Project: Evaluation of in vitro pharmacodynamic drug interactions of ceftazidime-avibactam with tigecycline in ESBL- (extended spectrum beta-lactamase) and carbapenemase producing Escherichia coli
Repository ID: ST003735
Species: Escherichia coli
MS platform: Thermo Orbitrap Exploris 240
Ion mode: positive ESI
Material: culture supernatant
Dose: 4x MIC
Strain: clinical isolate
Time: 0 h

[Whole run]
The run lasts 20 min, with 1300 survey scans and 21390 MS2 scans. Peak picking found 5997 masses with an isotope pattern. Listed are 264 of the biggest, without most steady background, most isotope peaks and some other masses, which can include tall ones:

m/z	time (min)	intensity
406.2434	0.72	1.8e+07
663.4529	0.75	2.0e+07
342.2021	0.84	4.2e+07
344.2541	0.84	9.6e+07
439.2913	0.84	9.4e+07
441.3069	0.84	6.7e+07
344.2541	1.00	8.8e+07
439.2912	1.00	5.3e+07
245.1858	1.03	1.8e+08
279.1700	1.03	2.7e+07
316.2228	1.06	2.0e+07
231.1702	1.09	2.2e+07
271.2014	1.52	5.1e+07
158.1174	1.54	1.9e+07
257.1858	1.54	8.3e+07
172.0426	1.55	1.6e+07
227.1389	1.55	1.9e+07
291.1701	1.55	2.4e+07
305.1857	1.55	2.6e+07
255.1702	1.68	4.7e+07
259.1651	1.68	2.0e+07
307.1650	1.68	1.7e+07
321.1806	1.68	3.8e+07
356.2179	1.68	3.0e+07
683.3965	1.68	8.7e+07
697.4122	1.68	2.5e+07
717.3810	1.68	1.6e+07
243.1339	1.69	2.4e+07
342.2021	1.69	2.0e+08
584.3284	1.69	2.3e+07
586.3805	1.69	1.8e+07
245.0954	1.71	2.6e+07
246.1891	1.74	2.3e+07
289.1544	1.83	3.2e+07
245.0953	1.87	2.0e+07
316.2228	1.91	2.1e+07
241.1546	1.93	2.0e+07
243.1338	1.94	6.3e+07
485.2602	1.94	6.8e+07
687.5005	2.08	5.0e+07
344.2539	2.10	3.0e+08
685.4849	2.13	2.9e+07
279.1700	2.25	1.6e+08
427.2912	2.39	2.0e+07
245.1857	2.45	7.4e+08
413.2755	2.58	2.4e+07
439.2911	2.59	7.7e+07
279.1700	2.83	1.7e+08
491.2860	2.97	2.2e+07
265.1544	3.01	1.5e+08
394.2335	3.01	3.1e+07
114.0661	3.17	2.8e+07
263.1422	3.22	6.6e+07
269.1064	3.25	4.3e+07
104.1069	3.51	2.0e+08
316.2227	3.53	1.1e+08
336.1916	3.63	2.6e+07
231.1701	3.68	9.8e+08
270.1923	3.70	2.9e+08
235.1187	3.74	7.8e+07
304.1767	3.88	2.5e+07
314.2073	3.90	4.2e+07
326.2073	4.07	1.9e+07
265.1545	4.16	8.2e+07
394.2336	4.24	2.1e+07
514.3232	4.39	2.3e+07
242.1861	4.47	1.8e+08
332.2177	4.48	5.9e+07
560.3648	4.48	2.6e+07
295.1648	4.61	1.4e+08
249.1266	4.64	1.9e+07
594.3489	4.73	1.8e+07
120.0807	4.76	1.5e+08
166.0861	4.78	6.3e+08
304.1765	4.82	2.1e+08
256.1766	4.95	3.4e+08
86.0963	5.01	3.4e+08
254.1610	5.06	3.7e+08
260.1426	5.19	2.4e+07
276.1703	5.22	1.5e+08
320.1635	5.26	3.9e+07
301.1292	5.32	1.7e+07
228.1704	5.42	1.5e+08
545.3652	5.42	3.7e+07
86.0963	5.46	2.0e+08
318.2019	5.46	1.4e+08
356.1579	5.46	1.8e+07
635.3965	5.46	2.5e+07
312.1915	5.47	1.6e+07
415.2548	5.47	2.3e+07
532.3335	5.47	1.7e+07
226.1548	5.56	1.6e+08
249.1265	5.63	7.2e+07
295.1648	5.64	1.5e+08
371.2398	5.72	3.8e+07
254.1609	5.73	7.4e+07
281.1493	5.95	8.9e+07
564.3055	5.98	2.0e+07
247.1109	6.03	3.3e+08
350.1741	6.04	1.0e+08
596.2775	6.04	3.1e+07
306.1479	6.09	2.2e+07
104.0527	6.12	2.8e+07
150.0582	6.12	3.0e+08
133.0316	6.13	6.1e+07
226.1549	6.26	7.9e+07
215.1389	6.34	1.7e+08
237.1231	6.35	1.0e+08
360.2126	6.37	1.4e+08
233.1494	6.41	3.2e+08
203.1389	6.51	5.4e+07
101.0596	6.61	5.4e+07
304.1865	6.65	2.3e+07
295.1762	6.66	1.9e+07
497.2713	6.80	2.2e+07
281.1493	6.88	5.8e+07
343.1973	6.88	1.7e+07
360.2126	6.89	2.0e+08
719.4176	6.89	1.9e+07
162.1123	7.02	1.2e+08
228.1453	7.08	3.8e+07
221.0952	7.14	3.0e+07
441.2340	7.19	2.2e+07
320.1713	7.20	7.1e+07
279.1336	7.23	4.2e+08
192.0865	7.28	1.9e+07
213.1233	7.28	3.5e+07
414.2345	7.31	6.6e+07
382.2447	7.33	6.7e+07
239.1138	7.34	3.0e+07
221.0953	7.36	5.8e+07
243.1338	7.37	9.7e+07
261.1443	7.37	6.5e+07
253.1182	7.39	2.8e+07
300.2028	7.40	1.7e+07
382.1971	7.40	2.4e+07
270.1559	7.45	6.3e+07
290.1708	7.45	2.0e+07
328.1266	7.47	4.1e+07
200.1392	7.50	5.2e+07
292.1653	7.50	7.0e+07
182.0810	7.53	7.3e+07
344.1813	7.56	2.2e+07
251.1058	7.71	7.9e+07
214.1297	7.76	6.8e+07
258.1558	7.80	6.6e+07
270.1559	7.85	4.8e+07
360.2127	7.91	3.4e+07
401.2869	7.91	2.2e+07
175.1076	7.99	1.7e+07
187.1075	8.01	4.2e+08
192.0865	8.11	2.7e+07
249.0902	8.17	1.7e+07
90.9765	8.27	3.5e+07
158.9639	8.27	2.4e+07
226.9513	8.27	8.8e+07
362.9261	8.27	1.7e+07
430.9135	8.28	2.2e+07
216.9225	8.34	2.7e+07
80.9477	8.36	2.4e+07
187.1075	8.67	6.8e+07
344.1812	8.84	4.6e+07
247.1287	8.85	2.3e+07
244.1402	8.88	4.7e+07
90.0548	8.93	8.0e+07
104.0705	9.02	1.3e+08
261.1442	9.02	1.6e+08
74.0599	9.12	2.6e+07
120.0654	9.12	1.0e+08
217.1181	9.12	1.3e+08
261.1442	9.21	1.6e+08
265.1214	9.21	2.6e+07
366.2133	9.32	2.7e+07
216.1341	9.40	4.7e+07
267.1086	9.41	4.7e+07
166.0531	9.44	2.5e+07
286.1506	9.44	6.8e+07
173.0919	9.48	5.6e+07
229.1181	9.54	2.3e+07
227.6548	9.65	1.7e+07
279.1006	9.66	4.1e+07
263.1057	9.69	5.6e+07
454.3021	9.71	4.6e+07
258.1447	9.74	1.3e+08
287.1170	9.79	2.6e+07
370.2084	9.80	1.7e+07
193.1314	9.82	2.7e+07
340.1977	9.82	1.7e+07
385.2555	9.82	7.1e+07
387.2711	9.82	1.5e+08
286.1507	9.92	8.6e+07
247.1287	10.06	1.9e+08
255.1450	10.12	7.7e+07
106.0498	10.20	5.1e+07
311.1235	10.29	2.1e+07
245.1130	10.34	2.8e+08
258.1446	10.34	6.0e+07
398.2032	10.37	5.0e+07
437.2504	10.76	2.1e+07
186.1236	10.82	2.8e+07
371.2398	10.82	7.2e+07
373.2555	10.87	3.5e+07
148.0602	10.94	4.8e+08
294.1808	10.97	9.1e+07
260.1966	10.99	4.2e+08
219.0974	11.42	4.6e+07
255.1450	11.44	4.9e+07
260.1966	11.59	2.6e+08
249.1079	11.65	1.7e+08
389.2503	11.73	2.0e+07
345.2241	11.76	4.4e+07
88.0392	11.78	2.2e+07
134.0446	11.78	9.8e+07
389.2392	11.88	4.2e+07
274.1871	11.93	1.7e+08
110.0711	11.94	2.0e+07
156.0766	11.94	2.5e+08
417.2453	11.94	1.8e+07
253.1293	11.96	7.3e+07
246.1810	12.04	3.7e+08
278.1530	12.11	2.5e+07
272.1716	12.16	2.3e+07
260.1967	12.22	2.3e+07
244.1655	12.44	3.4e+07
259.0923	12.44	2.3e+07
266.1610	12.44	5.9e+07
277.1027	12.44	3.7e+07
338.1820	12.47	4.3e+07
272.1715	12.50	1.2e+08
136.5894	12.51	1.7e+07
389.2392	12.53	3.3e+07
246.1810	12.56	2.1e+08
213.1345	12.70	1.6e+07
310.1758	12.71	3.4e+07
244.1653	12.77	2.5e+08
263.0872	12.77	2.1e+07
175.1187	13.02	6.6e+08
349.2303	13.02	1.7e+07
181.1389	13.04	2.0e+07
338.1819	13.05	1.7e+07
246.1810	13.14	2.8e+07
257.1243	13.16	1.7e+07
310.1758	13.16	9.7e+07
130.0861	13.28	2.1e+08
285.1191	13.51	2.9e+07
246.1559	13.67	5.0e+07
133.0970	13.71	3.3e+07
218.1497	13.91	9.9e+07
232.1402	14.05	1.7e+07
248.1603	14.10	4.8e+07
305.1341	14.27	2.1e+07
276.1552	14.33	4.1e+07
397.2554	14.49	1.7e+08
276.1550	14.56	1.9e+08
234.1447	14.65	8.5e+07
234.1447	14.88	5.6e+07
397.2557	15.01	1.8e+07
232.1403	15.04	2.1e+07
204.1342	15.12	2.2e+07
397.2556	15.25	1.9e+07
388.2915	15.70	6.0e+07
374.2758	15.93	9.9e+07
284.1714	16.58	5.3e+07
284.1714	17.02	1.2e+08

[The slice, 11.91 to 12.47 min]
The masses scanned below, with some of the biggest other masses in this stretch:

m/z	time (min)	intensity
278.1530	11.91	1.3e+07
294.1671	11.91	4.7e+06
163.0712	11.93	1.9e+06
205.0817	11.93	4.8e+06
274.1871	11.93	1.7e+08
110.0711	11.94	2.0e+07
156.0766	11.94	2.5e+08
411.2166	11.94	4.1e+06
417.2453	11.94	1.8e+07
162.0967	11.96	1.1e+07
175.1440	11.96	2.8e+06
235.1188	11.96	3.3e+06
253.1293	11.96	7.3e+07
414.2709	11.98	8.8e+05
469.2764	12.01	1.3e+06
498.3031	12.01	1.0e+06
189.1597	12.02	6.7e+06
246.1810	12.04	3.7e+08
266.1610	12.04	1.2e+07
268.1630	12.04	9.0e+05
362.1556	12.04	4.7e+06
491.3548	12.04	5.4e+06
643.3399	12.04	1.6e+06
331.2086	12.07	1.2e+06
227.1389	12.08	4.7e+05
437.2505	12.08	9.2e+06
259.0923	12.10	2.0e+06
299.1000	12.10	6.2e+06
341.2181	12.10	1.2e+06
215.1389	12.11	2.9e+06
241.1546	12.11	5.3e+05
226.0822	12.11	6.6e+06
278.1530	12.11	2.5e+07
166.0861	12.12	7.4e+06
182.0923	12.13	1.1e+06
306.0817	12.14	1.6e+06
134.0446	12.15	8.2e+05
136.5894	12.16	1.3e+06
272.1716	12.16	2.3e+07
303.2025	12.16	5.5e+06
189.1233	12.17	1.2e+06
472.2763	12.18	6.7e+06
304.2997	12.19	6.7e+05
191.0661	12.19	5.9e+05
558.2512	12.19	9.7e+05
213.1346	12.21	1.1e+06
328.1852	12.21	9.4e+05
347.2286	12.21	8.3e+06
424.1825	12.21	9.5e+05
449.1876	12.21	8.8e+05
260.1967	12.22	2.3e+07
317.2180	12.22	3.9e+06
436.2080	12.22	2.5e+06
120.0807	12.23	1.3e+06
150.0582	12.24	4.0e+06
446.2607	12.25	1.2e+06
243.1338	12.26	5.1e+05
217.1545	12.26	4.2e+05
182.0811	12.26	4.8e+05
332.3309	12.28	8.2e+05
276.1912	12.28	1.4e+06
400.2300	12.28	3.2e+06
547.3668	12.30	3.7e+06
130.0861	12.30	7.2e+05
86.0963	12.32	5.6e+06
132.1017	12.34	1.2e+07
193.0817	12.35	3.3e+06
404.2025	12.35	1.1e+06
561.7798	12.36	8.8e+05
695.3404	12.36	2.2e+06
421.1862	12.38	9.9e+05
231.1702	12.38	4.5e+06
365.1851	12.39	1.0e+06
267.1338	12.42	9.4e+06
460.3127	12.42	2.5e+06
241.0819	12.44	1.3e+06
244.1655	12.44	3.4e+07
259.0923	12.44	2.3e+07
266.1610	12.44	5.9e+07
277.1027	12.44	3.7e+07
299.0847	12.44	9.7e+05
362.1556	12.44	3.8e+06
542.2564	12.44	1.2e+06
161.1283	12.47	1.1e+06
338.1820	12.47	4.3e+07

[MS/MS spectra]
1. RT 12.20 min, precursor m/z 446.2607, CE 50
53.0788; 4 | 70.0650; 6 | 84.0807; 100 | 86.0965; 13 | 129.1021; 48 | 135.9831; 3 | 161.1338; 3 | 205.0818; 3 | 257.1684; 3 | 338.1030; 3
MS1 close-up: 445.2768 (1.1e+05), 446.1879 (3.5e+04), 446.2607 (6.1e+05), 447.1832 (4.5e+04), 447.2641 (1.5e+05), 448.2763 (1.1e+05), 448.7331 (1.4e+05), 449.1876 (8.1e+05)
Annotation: C19H36N5O7+; most likely C19H35N5O7 as [M+H]+. No structure assigned.
Assigned peaks: 70.0650 C4H8N+; 84.0807 C5H10N+; 86.0965 C5H12N+; 129.1021 C6H13N2O+

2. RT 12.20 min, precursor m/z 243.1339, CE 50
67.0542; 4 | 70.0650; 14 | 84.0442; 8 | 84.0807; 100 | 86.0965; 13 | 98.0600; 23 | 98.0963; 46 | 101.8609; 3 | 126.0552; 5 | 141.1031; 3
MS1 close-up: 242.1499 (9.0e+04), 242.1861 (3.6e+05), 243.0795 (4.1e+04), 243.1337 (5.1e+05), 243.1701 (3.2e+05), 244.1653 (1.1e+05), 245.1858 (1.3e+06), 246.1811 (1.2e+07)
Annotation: Composition C11H19N2O4+; not identified further.
Assigned peaks: 67.0542 C5H7+; 70.0650 C4H8N+; 84.0442 C4H6NO+; 84.0807 C5H10N+; 86.0965 C5H12N+; 98.0600 C5H8NO+; 98.0963 C6H12N+; 126.0552 C6H8NO2+

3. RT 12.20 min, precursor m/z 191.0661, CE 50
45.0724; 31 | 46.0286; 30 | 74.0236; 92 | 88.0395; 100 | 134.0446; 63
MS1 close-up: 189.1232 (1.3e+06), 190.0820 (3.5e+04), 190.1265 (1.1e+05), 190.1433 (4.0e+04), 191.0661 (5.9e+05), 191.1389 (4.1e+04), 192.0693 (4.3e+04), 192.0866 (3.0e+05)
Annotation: C6H11N2O5+; most likely C6H10N2O5 as [M+H]+. No structure assigned. Likely class: Carboxylic acids and derivatives.
Assigned peaks: 46.0286 CH4NO+; 74.0236 C2H4NO2+; 88.0395 C3H6NO2+; 134.0446 C4H8NO4+
Possible structures for C6H10N2O5 [M+H]+ (probability): Glycyl-dl-aspartic acid, NCC(=O)NC(CC(=O)O)C(=O)O (23%); 2-(methylcarbamoylamino)butanedioic acid, CNC(=O)NC(CC(=O)O)C(=O)O (8%); not listed (69%)

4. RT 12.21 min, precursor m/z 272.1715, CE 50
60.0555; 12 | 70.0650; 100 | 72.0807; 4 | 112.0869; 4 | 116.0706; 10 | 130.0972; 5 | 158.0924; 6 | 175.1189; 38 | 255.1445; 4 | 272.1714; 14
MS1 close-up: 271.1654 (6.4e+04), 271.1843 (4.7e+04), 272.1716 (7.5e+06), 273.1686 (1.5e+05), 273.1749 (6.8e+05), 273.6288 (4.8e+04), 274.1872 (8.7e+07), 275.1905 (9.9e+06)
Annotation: C11H22N5O3+; most likely C11H21N5O3 as [M+H]+. No structure assigned. Likely class: Carboxylic acids and derivatives.
Assigned peaks: 70.0650 C4H8N+; 72.0807 C4H10N+; 116.0706 C5H10NO2+; 130.0972 C5H12N3O+; 158.0924 C6H12N3O2+; 175.1189 C6H15N4O2+; 272.1714 C11H22N5O3+ precursor
Possible structures for C11H21N5O3 [M+H]+ (probability): NC(N)=NCCCC(N)C(=O)N1CCCC1C(=O)O (40%); Prolylarginine, N=C(N)NCCCC(NC(=O)C1CCCN1)C(=O)O (7%); not listed (53%)

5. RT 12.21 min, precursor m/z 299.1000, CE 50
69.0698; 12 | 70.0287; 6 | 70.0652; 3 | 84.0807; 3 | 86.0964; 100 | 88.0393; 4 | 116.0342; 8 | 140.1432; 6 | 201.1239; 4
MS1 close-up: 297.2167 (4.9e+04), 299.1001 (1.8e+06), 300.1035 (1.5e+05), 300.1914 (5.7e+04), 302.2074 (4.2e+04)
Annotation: C9H20N2O7P+; most likely C9H19N2O7P as [M+H]+. No structure assigned. Likely class: Carboxylic acids and derivatives.
Assigned peaks: 69.0698 C5H9+; 70.0287 C3H4NO+; 86.0964 C5H12N+; 116.0342 C4H6NO3+; 140.1432 C9H18N+
Possible structures for C9H19N2O7P [M+H]+ (probability): CCC(C)C(N)C(=O)NC(COP(=O)(O)O)C(=O)O (in silico) (19%); CC(C)CC(N)C(=O)NC(COP(=O)(O)O)C(=O)O (in silico) (4%); not listed (77%)

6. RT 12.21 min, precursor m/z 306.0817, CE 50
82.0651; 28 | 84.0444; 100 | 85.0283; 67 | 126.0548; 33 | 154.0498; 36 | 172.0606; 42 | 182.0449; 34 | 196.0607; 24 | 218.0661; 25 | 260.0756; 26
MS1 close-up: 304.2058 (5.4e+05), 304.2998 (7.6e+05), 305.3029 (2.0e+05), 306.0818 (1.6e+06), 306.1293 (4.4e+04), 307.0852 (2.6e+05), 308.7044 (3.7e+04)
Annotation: C11H16NO9+; most likely C11H15NO9 as [M+H]+. No structure assigned. Likely class: Carboxylic acids and derivatives.
Assigned peaks: 82.0651 C5H8N+; 84.0444 C4H6NO+; 85.0283 C4H5O2+; 126.0548 C6H8NO2+; 154.0498 C7H8NO3+; 172.0606 C7H10NO4+; 182.0449 C8H8NO4+; 196.0607 C9H10NO4+; 218.0661 C8H12NO6+; 260.0756 C10H14NO7+

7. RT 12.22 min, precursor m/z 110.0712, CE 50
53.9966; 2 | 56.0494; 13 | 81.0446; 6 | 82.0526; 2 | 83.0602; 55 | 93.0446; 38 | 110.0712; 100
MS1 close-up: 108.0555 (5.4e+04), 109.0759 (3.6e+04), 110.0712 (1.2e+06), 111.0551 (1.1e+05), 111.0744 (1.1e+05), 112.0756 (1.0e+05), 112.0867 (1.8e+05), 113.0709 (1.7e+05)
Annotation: Composition C5H8N3+; not identified further. May be an in-source fragment.
Assigned peaks: 56.0494 C3H6N+; 81.0446 C4H5N2+; 83.0602 C4H7N2+; 93.0446 C5H5N2+; 110.0712 C5H8N3+ precursor

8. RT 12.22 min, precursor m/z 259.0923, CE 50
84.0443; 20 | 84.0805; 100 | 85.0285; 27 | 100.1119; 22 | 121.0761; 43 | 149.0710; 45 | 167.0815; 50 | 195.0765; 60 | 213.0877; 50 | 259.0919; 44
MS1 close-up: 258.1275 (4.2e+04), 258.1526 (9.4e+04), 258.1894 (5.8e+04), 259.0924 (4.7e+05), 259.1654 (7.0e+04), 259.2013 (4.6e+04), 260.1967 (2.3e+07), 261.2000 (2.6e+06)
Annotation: C10H15N2O6+; most likely C10H14N2O6 as [M+H]+. No structure assigned.
Assigned peaks: 84.0443 C4H6NO+; 84.0805 C5H10N+; 85.0285 C4H5O2+; 121.0761 C7H9N2+; 149.0710 C8H9N2O+; 167.0815 C8H11N2O2+; 195.0765 C9H11N2O3+; 213.0877 C9H13N2O4+; 259.0919 C10H15N2O6+ precursor
Possible structures for C10H14N2O6 [M+H]+ (probability): O=C(O)CCC1N=C(O)C(CCC(=O)O)N=C1O (18%); N#CCCC(NC(CCC(=O)O)C(=O)O)C(=O)O (in silico) (13%); 5,10-dioxo-1,6-diazecane-2,7-dicarboxylic acid, O=C1CCC(C(=O)O)NC(=O)CCC(C(=O)O)N1 (4%); PyroGlu-Glu, O=C(O)CCC(NC(=O)C1CCC(=O)N1)C(=O)O (3%); not listed (62%)

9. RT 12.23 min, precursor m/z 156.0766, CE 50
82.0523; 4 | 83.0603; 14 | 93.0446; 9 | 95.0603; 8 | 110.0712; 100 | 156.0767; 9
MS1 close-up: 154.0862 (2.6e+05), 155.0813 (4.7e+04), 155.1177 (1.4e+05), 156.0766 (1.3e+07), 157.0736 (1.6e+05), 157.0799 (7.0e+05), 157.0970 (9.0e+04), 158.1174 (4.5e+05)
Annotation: histidine, C6H9N3O2, [M+H]+, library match (level 2). SMILES [nH]1cncc1CC(N)C(=O)O Regioisomers cannot be ruled out by MS2.
Assigned peaks: 83.0603 C4H7N2+ (*Cc1cnc[nH]1); 93.0446 C5H5N2+; 95.0603 C5H7N2+; 110.0712 C5H8N3+ histidine immonium; 156.0767 C6H10N3O2+ precursor

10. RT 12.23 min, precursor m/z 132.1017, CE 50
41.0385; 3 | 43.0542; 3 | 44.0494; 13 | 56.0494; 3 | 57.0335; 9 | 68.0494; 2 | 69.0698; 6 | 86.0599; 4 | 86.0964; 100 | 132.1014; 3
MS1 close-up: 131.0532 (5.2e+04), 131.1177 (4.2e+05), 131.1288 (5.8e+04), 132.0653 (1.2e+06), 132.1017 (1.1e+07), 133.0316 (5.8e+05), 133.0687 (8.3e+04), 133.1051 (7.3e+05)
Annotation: Formula C6H13NO2, ion [M+H]+. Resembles Leucine (CC(C)CC(N)C(=O)O) but not peak for peak; possibly an isomer. The isomer Norleucine (CCCCC(N)C(=O)O) fits about as well.
Assigned peaks: 41.0385 C3H5+; 43.0542 C3H7+; 44.0494 C2H6N+; 69.0698 C5H9+; 86.0964 C5H12N+; 132.1014 C6H14NO2+ precursor

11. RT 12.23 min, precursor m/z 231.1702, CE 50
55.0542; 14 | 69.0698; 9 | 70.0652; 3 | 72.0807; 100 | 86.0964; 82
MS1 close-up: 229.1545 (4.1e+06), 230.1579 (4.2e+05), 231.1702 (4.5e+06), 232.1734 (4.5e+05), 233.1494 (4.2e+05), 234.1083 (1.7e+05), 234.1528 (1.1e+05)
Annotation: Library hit: ValylIsoleucine; C11H22N2O3; [M+H]+; CCC(C)C(NC(=O)C(N)C(C)C)C(=O)O. A positional isomer or stereoisomer could give the same spectrum.
Assigned peaks: 55.0542 C4H7+; 70.0652 C4H8N+; 72.0807 C4H10N+; 86.0964 C5H12N+

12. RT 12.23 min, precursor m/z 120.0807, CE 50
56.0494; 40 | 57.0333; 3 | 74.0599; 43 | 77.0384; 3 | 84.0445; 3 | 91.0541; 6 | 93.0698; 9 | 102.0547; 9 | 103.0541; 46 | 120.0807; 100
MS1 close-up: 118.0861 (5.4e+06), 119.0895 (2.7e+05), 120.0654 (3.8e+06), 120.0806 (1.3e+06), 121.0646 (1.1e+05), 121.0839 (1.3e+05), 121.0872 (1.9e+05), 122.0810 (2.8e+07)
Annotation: Composition C8H10N+; not identified further. May be an in-source fragment.
Assigned peaks: 56.0494 C3H6N+; 77.0384 C6H5+; 91.0541 C7H7+; 93.0698 C7H9+; 103.0541 C8H7+; 120.0807 C8H10N+ precursor

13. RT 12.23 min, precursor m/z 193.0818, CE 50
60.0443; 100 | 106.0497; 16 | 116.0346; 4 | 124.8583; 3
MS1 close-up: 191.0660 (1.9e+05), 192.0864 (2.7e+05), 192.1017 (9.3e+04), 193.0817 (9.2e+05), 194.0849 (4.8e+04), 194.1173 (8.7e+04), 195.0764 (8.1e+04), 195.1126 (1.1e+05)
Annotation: Composition C6H13N2O5+; not identified further.
Assigned peaks: 60.0443 C2H6NO+; 106.0497 C3H8NO3+; 116.0346 C4H6NO3+
Possible structures for C6H12N2O5 [M+H]+ (probability): H-ser-ser-oh, NC(CO)C(=O)NC(CO)C(=O)O (15%); not listed (85%)

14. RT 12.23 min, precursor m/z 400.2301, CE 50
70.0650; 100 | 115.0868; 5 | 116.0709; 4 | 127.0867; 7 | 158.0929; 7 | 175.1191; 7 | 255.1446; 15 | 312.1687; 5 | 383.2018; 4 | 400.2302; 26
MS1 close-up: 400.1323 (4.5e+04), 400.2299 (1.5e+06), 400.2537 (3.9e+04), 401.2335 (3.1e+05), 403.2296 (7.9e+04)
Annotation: C16H30N7O5+; most likely C16H29N7O5 as [M+H]+. No structure assigned.
Assigned peaks: 70.0650 C4H8N+; 115.0868 C5H11N2O+; 116.0709 C5H10NO2+; 127.0867 C6H11N2O+; 158.0929 C6H12N3O2+; 175.1191 C6H15N4O2+; 255.1446 C11H19N4O3+; 400.2302 C16H30N7O5+ precursor

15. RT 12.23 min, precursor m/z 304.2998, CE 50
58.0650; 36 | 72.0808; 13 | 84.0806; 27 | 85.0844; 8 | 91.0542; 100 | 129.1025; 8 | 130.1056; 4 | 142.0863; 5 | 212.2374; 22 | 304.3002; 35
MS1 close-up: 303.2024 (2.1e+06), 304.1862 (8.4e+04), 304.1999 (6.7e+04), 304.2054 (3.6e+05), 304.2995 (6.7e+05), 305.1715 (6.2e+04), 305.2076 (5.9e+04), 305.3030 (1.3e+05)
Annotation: Composition C21H38N+; not identified further.
Assigned peaks: 58.0650 C3H8N+; 72.0808 C4H10N+; 84.0806 C5H10N+; 91.0542 C7H7+; 212.2374 C14H30N+; 304.3002 C21H38N+ precursor

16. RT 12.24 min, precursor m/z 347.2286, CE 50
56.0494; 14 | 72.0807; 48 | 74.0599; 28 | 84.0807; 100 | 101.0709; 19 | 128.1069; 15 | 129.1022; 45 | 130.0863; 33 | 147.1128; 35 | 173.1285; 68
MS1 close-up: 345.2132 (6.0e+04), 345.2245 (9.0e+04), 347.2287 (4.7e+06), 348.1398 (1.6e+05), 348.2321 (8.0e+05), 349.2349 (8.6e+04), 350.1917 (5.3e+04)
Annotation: C15H31N4O5+; most likely C15H30N4O5 as [M+H]+. No structure assigned. Likely class: Polypeptides.
Assigned peaks: 56.0494 C3H6N+; 72.0807 C4H10N+; 74.0599 C3H8NO+; 84.0807 C5H10N+; 101.0709 C4H9N2O+; 128.1069 C7H14NO+; 129.1022 C6H13N2O+; 130.0863 C6H12NO2+; 147.1128 C6H15N2O2+; 173.1285 C8H17N2O2+
Possible structures for C15H30N4O5 [M+H]+ (probability): threonylvalyllysine, CC(C)C(NC(=O)C(N)C(C)O)C(=O)NC(CCCCN)C(=O)O (49%); not listed (51%)

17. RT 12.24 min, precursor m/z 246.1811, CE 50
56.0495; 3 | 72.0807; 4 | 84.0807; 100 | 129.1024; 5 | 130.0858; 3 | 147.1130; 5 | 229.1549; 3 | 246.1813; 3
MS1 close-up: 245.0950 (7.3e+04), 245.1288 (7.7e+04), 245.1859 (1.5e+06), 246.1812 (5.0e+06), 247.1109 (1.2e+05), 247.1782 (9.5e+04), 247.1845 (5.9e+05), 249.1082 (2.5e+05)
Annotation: C11H24N3O3+; most likely C11H23N3O3 as [M+H]+. No structure assigned. Likely class: Carboxylic acids and derivatives.
Assigned peaks: 72.0807 C4H10N+; 84.0807 C5H10N+; 129.1024 C6H13N2O+; 147.1130 C6H15N2O2+; 246.1813 C11H24N3O3+ precursor

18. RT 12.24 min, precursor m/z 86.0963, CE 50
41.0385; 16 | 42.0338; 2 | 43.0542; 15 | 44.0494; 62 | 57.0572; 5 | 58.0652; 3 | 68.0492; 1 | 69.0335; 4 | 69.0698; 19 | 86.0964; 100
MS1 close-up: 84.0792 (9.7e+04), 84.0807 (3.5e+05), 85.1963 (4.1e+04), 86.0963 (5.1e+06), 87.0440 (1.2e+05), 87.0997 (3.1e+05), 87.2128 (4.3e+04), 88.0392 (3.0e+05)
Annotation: Composition C5H12N+; not identified further. May be an in-source fragment.
Assigned peaks: 41.0385 C3H5+; 43.0542 C3H7+; 44.0494 C2H6N+; 58.0652 C3H8N+; 69.0698 C5H9+; 86.0964 C5H12N+ precursor

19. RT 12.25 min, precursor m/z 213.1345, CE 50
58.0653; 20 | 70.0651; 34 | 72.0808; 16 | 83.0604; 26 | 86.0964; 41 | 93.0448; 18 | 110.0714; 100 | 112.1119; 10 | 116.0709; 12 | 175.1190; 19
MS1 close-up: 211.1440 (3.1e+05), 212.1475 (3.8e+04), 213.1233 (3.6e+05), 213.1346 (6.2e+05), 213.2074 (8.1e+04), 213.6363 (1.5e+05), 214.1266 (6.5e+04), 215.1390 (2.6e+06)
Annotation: C9H17N4O2+; most likely C9H16N4O2 as [M+H]+. No structure assigned. Likely class: Carboxylic acids and derivatives.
Assigned peaks: 58.0653 C3H8N+; 70.0651 C4H8N+; 72.0808 C4H10N+; 83.0604 C4H7N2+; 86.0964 C5H12N+; 93.0448 C5H5N2+; 110.0714 C5H8N3+; 112.1119 C7H14N+; 116.0709 C5H10NO2+; 175.1190 C6H15N4O2+
Possible structures for C9H16N4O2 [M+H]+ (probability): 3-aminopropyl (2S)-2-amino-3-(1H-imidazol-5-yl)propanoate, NCCCOC(=O)C(N)Cc1cnc[nH]1 (13%); NC(Cc1cnc[nH]1)C(=O)NCCCO (in silico) (6%); not listed (81%)

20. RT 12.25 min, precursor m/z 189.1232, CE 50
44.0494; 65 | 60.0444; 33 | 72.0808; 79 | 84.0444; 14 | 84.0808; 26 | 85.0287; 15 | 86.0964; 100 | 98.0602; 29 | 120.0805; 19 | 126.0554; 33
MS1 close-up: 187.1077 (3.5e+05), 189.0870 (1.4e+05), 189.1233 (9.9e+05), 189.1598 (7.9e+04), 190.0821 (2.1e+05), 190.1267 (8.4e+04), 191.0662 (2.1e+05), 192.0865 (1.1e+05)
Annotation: Composition C8H17N2O3+; not identified further. May be an in-source fragment.
Assigned peaks: 44.0494 C2H6N+; 60.0444 C2H6NO+; 72.0808 C4H10N+; 84.0444 C4H6NO+; 84.0808 C5H10N+; 85.0287 C4H5O2+; 86.0964 C5H12N+; 98.0602 C5H8NO+; 126.0554 C6H8NO2+

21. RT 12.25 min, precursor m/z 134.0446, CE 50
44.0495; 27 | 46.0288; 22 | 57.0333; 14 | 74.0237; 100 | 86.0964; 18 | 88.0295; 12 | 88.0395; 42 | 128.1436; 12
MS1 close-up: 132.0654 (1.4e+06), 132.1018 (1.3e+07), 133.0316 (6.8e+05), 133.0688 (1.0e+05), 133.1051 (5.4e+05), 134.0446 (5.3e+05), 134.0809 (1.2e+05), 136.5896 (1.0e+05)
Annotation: Composition C4H8NO4+; not identified further.
Assigned peaks: 44.0495 C2H6N+; 46.0288 CH4NO+; 57.0333 C3H5O+; 74.0237 C2H4NO2+; 88.0395 C3H6NO2+

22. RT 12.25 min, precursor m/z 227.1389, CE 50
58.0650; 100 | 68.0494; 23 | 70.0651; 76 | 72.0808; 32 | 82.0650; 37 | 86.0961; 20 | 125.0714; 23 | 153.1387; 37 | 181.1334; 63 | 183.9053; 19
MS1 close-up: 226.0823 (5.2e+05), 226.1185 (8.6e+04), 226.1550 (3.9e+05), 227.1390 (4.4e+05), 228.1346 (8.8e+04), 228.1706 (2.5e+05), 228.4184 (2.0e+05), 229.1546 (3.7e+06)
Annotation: C11H19N2O3+; most likely C11H18N2O3 as [M+H]+. No structure assigned.
Assigned peaks: 58.0650 C3H8N+; 68.0494 C4H6N+; 70.0651 C4H8N+; 72.0808 C4H10N+; 82.0650 C5H8N+; 86.0961 C5H12N+; 125.0714 C6H9N2O+; 153.1387 C9H17N2+; 181.1334 C10H17N2O+
Possible structures for C11H18N2O3 [M+H]+ (probability): cyclo(L-Leu-L-4-Hyp), CC(C)CC1NC(=O)C2CC(O)CN2C1=O (12%); CC(C)CC1NC(=O)C2C(O)CCN2C1=O (10%); CCC(C)C1NC(=O)C2C(O)CCN2C1=O (7%); CCC(C)C1NC(=O)C2CCC(O)N2C1=O (4%); Staphyloamide A, CCC(C)C1NC(=O)C2(O)CCCN2C1=O (4%); not listed (63%)

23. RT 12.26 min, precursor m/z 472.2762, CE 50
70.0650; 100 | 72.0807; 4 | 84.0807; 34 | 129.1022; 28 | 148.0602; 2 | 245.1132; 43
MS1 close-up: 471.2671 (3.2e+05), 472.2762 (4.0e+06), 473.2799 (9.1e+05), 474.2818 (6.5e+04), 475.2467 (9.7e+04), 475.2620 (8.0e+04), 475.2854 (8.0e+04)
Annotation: Composition C21H38N5O7+; not identified further.
Assigned peaks: 70.0650 C4H8N+; 72.0807 C4H10N+; 84.0807 C5H10N+; 129.1022 C6H13N2O+; 245.1132 C10H17N2O5+

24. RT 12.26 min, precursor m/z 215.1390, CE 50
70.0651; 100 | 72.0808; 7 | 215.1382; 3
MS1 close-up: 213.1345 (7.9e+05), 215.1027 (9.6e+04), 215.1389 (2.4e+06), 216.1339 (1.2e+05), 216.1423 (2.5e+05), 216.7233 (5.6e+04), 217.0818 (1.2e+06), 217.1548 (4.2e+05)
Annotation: Composition C10H19N2O3+; not identified further. Likely class: Carboxylic acids and derivatives. May be an in-source fragment.
Assigned peaks: 70.0651 C4H8N+; 72.0808 C4H10N+; 215.1382 C10H19N2O3+ precursor

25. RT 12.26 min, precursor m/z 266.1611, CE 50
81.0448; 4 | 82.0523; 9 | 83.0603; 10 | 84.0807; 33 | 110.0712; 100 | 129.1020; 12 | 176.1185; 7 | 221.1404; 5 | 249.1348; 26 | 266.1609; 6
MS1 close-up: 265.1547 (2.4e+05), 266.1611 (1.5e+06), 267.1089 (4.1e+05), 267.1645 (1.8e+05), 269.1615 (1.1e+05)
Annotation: Composition C12H20N5O2+; not identified further. Likely class: Carboxylic acids and derivatives.
Assigned peaks: 81.0448 C4H5N2+; 83.0603 C4H7N2+; 84.0807 C5H10N+; 110.0712 C5H8N3+; 129.1020 C6H13N2O+; 176.1185 C10H14N3+; 249.1348 C12H17N4O2+; 266.1609 C12H20N5O2+ precursor

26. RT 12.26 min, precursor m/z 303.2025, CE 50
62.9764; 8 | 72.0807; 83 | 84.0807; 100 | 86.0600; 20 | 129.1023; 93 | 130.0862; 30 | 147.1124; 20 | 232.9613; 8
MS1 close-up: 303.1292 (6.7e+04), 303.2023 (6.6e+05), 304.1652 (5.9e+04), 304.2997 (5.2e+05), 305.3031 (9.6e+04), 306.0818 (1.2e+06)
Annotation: C13H27N4O4+; most likely C13H26N4O4 as [M+H]+. No structure assigned.
Assigned peaks: 72.0807 C4H10N+; 84.0807 C5H10N+; 86.0600 C4H8NO+; 129.1023 C6H13N2O+; 130.0862 C6H12NO2+; 147.1124 C6H15N2O2+
Possible structures for C13H26N4O4 [M+H]+ (probability): Lys-Val-Gly, CC(C)C(NC(=O)C(N)CCCCN)C(=O)NCC(=O)O (10%); glycylvalyllysine, CC(C)C(NC(=O)CN)C(=O)NC(CCCCN)C(=O)O (9%); not listed (81%)

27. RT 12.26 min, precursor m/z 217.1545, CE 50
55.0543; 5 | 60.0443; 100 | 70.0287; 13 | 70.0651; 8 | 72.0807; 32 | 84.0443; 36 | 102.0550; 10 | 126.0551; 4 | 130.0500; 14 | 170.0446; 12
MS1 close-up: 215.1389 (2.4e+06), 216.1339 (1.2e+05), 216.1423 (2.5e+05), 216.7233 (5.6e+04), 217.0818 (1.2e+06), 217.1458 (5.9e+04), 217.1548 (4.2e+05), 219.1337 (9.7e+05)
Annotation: C10H21N2O3+; most likely C10H20N2O3 as [M+H]+. No structure assigned.
Assigned peaks: 55.0543 C4H7+; 60.0443 C2H6NO+; 70.0287 C3H4NO+; 70.0651 C4H8N+; 72.0807 C4H10N+; 84.0443 C4H6NO+; 102.0550 C4H8NO2+; 130.0500 C5H8NO3+

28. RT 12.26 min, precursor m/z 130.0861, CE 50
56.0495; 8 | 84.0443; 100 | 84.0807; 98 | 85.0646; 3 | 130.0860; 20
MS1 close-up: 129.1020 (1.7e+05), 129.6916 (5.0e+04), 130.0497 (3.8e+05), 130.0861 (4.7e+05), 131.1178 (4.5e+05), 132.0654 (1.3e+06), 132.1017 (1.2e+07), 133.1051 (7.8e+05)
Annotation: Composition C6H12NO2+; not identified further. May be an in-source fragment.
Assigned peaks: 56.0495 C3H6N+; 84.0443 C4H6NO+; 84.0807 C5H10N+; 130.0860 C6H12NO2+ precursor

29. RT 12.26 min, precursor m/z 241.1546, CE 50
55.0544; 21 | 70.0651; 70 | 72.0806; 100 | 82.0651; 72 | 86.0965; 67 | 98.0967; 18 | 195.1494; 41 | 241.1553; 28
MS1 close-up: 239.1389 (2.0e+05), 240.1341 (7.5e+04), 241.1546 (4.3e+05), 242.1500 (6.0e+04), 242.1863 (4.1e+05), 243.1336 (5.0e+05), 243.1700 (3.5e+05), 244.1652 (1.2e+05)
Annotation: Composition C12H21N2O3+; not identified further. Likely class: Carboxylic acids and derivatives.
Assigned peaks: 55.0544 C4H7+; 70.0651 C4H8N+; 72.0806 C4H10N+; 82.0651 C5H8N+; 86.0965 C5H12N+; 98.0967 C6H12N+; 195.1494 C11H19N2O+; 241.1553 C12H21N2O3+ precursor

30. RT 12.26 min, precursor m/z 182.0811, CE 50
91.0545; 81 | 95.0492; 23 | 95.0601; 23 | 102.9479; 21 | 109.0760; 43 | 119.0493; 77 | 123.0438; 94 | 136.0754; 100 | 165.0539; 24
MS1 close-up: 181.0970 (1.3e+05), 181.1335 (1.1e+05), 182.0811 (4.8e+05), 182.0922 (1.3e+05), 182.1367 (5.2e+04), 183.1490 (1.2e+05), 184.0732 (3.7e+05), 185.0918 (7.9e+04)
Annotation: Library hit: Tyrosine; C9H11NO3; [M+H]+; NC(Cc1ccc(O)cc1)C(=O)O. Isomers are not excluded.
Assigned peaks: 91.0545 C7H7+; 95.0492 C6H7O+; 119.0493 C8H7O+; 123.0438 C7H7O2+; 136.0754 C8H10NO+; 165.0539 C9H9O3+

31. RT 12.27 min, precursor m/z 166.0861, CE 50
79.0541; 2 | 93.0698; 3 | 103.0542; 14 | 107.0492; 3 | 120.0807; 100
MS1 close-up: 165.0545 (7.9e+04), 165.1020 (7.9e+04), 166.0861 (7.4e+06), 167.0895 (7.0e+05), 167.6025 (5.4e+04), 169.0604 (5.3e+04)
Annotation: [M+H]+, C9H11NO2, NC(Cc1ccccc1)C(=O)O, Phenylalanine [level 2].
Assigned peaks: 79.0541 C6H7+; 93.0698 C7H9+; 103.0542 C8H7+; 107.0492 C7H7O+; 120.0807 C8H10N+

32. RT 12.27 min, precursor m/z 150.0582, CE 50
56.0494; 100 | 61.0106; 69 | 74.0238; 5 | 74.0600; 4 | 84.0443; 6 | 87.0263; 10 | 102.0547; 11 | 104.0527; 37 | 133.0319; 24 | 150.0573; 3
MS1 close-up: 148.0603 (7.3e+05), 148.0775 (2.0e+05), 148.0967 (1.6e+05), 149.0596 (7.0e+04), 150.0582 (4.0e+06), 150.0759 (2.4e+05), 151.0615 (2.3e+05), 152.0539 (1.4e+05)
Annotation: Neutral formula C5H11NO2S ([M+H]+); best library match Methionine, SMILES CSCCC(N)C(=O)O.
Assigned peaks: 56.0494 C3H6N+; 61.0106 C2H5S+; 74.0238 C2H4NO2+; 74.0600 C3H8NO+; 84.0443 C4H6NO+; 87.0263 C4H7S+; 102.0547 C4H8NO2+; 104.0527 C4H10NS+; 133.0319 C5H9O2S+; 150.0573 C5H12NO2S+ precursor

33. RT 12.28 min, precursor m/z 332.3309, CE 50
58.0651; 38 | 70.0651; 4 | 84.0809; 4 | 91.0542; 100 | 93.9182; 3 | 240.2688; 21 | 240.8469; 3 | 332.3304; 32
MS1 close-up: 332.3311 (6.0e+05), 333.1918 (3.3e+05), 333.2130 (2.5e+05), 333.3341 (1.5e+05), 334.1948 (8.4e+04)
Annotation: Composition C23H42N+; not identified further. Likely class: Benzene and substituted derivatives.
Assigned peaks: 58.0651 C3H8N+; 70.0651 C4H8N+; 84.0809 C5H10N+; 91.0542 C7H7+; 240.2688 C16H34N+; 332.3304 C23H42N+ precursor

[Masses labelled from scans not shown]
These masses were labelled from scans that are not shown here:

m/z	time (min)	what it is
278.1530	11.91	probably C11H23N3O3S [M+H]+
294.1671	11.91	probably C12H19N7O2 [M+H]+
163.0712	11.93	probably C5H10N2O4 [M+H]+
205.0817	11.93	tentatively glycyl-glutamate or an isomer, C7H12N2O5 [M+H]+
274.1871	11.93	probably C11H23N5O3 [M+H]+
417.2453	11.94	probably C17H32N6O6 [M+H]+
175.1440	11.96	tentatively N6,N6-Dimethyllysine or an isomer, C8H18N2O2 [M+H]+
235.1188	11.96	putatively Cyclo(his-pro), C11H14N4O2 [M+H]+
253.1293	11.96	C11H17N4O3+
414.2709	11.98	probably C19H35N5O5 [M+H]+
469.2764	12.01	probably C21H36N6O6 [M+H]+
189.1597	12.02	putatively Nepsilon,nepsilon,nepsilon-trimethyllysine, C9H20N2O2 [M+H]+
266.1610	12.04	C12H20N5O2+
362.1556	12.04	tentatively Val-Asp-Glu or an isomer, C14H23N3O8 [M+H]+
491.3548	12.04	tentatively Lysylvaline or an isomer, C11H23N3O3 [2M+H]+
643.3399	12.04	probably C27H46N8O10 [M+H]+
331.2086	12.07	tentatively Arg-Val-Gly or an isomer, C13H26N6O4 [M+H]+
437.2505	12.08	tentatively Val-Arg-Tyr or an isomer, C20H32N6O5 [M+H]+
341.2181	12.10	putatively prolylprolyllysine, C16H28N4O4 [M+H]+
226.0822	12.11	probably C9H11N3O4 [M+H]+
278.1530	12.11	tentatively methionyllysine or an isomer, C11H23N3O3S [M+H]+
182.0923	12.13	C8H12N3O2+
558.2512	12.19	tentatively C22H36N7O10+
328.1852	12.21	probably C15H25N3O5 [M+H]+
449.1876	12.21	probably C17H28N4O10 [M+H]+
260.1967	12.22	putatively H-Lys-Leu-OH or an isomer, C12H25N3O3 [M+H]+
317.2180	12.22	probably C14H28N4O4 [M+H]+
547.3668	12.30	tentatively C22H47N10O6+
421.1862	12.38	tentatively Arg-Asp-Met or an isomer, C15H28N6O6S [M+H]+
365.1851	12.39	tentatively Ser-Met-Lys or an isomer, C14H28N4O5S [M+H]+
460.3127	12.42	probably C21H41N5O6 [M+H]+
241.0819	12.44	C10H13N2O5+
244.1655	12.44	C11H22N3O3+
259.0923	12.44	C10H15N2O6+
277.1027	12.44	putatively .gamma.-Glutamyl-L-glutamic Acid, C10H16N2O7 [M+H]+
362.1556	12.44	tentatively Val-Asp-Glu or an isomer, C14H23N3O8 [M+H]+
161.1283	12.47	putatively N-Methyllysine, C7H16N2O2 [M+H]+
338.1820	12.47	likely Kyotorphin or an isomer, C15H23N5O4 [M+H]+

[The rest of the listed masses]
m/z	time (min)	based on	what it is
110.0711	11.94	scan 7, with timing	C5H8N3+, probably an in-source fragment of the molecule that gives 156.0766 (putatively histidine)
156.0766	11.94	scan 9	putatively histidine, C6H9N3O2 [M+H]+
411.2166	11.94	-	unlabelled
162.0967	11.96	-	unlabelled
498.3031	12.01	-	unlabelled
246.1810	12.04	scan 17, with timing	probably [M+H]+ of the molecule that gives 491.3548 (tentatively Lysylvaline or an isomer)
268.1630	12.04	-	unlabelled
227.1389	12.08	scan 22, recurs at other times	probably C11H18N2O3 [M+H]+ (perhaps background, or a peak's tail)
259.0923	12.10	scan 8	probably C10H14N2O6 [M+H]+
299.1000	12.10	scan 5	probably C9H19N2O7P [M+H]+
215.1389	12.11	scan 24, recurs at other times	C10H19N2O3+ (perhaps background, or a peak's tail)
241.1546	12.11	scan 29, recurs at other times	C12H21N2O3+ (perhaps background, or a peak's tail)
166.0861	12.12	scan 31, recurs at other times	putatively Phenylalanine, C9H11NO2 [M+H]+ (perhaps background, or a peak's tail)
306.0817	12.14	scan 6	probably C11H15NO9 [M+H]+
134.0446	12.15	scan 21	C4H8NO4+
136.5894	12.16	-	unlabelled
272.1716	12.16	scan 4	probably C11H21N5O3 [M+H]+
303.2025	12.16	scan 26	probably C13H26N4O4 [M+H]+
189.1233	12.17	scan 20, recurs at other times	C8H17N2O3+ (perhaps background, or a peak's tail)
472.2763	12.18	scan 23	C21H38N5O7+
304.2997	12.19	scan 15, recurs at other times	C21H38N+ (perhaps background, or a peak's tail)
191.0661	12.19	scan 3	probably C6H10N2O5 [M+H]+
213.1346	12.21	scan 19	probably C9H16N4O2 [M+H]+
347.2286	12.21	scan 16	probably C15H30N4O5 [M+H]+
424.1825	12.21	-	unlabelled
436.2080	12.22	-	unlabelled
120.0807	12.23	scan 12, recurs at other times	C8H10N+ (perhaps background, or a peak's tail)
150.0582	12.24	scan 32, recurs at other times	putatively Methionine, C5H11NO2S [M+H]+ (perhaps background, or a peak's tail)
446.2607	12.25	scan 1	probably C19H35N5O7 [M+H]+
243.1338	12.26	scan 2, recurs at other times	C11H19N2O4+ (perhaps background, or a peak's tail)
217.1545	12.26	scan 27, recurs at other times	probably C10H20N2O3 [M+H]+ (perhaps background, or a peak's tail)
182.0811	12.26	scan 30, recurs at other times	putatively Tyrosine, C9H11NO3 [M+H]+ (perhaps background, or a peak's tail)
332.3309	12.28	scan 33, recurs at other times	C23H42N+ (perhaps background, or a peak's tail)
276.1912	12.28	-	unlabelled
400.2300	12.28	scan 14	probably C16H29N7O5 [M+H]+
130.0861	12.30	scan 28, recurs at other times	C6H12NO2+ (perhaps background, or a peak's tail)
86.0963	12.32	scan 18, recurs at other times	C5H12N+ (perhaps background, or a peak's tail)
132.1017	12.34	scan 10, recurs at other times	tentatively Leucine or an isomer, C6H13NO2 [M+H]+ (perhaps background, or a peak's tail)
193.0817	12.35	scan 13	C6H13N2O5+
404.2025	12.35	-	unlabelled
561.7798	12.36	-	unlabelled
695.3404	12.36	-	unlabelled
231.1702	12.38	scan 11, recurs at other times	putatively ValylIsoleucine or an isomer, C11H22N2O3 [M+H]+ (perhaps background, or a peak's tail)
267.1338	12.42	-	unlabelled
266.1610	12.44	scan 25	C12H20N5O2+
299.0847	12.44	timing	probably [M+Na]+ of the molecule that gives 277.1027 (putatively .gamma.-Glutamyl-L-glutamic Acid)
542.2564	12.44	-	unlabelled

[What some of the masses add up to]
- At 11.94 min, 2 masses probably come from one molecule, putatively histidine (C6H9N3O2): 156.0766 [M+H]+ and 110.0711 fragment.
- At 12.04 min, 2 masses probably come from one molecule, tentatively Lysylvaline or an isomer (C11H23N3O3): 491.3548 [2M+H]+ and 246.1810 [M+H]+.
- At 12.44 min, 2 masses probably come from one molecule, putatively .gamma.-Glutamyl-L-glutamic Acid (C10H16N2O7): 277.1027 [M+H]+ and 299.0847 [M+Na]+.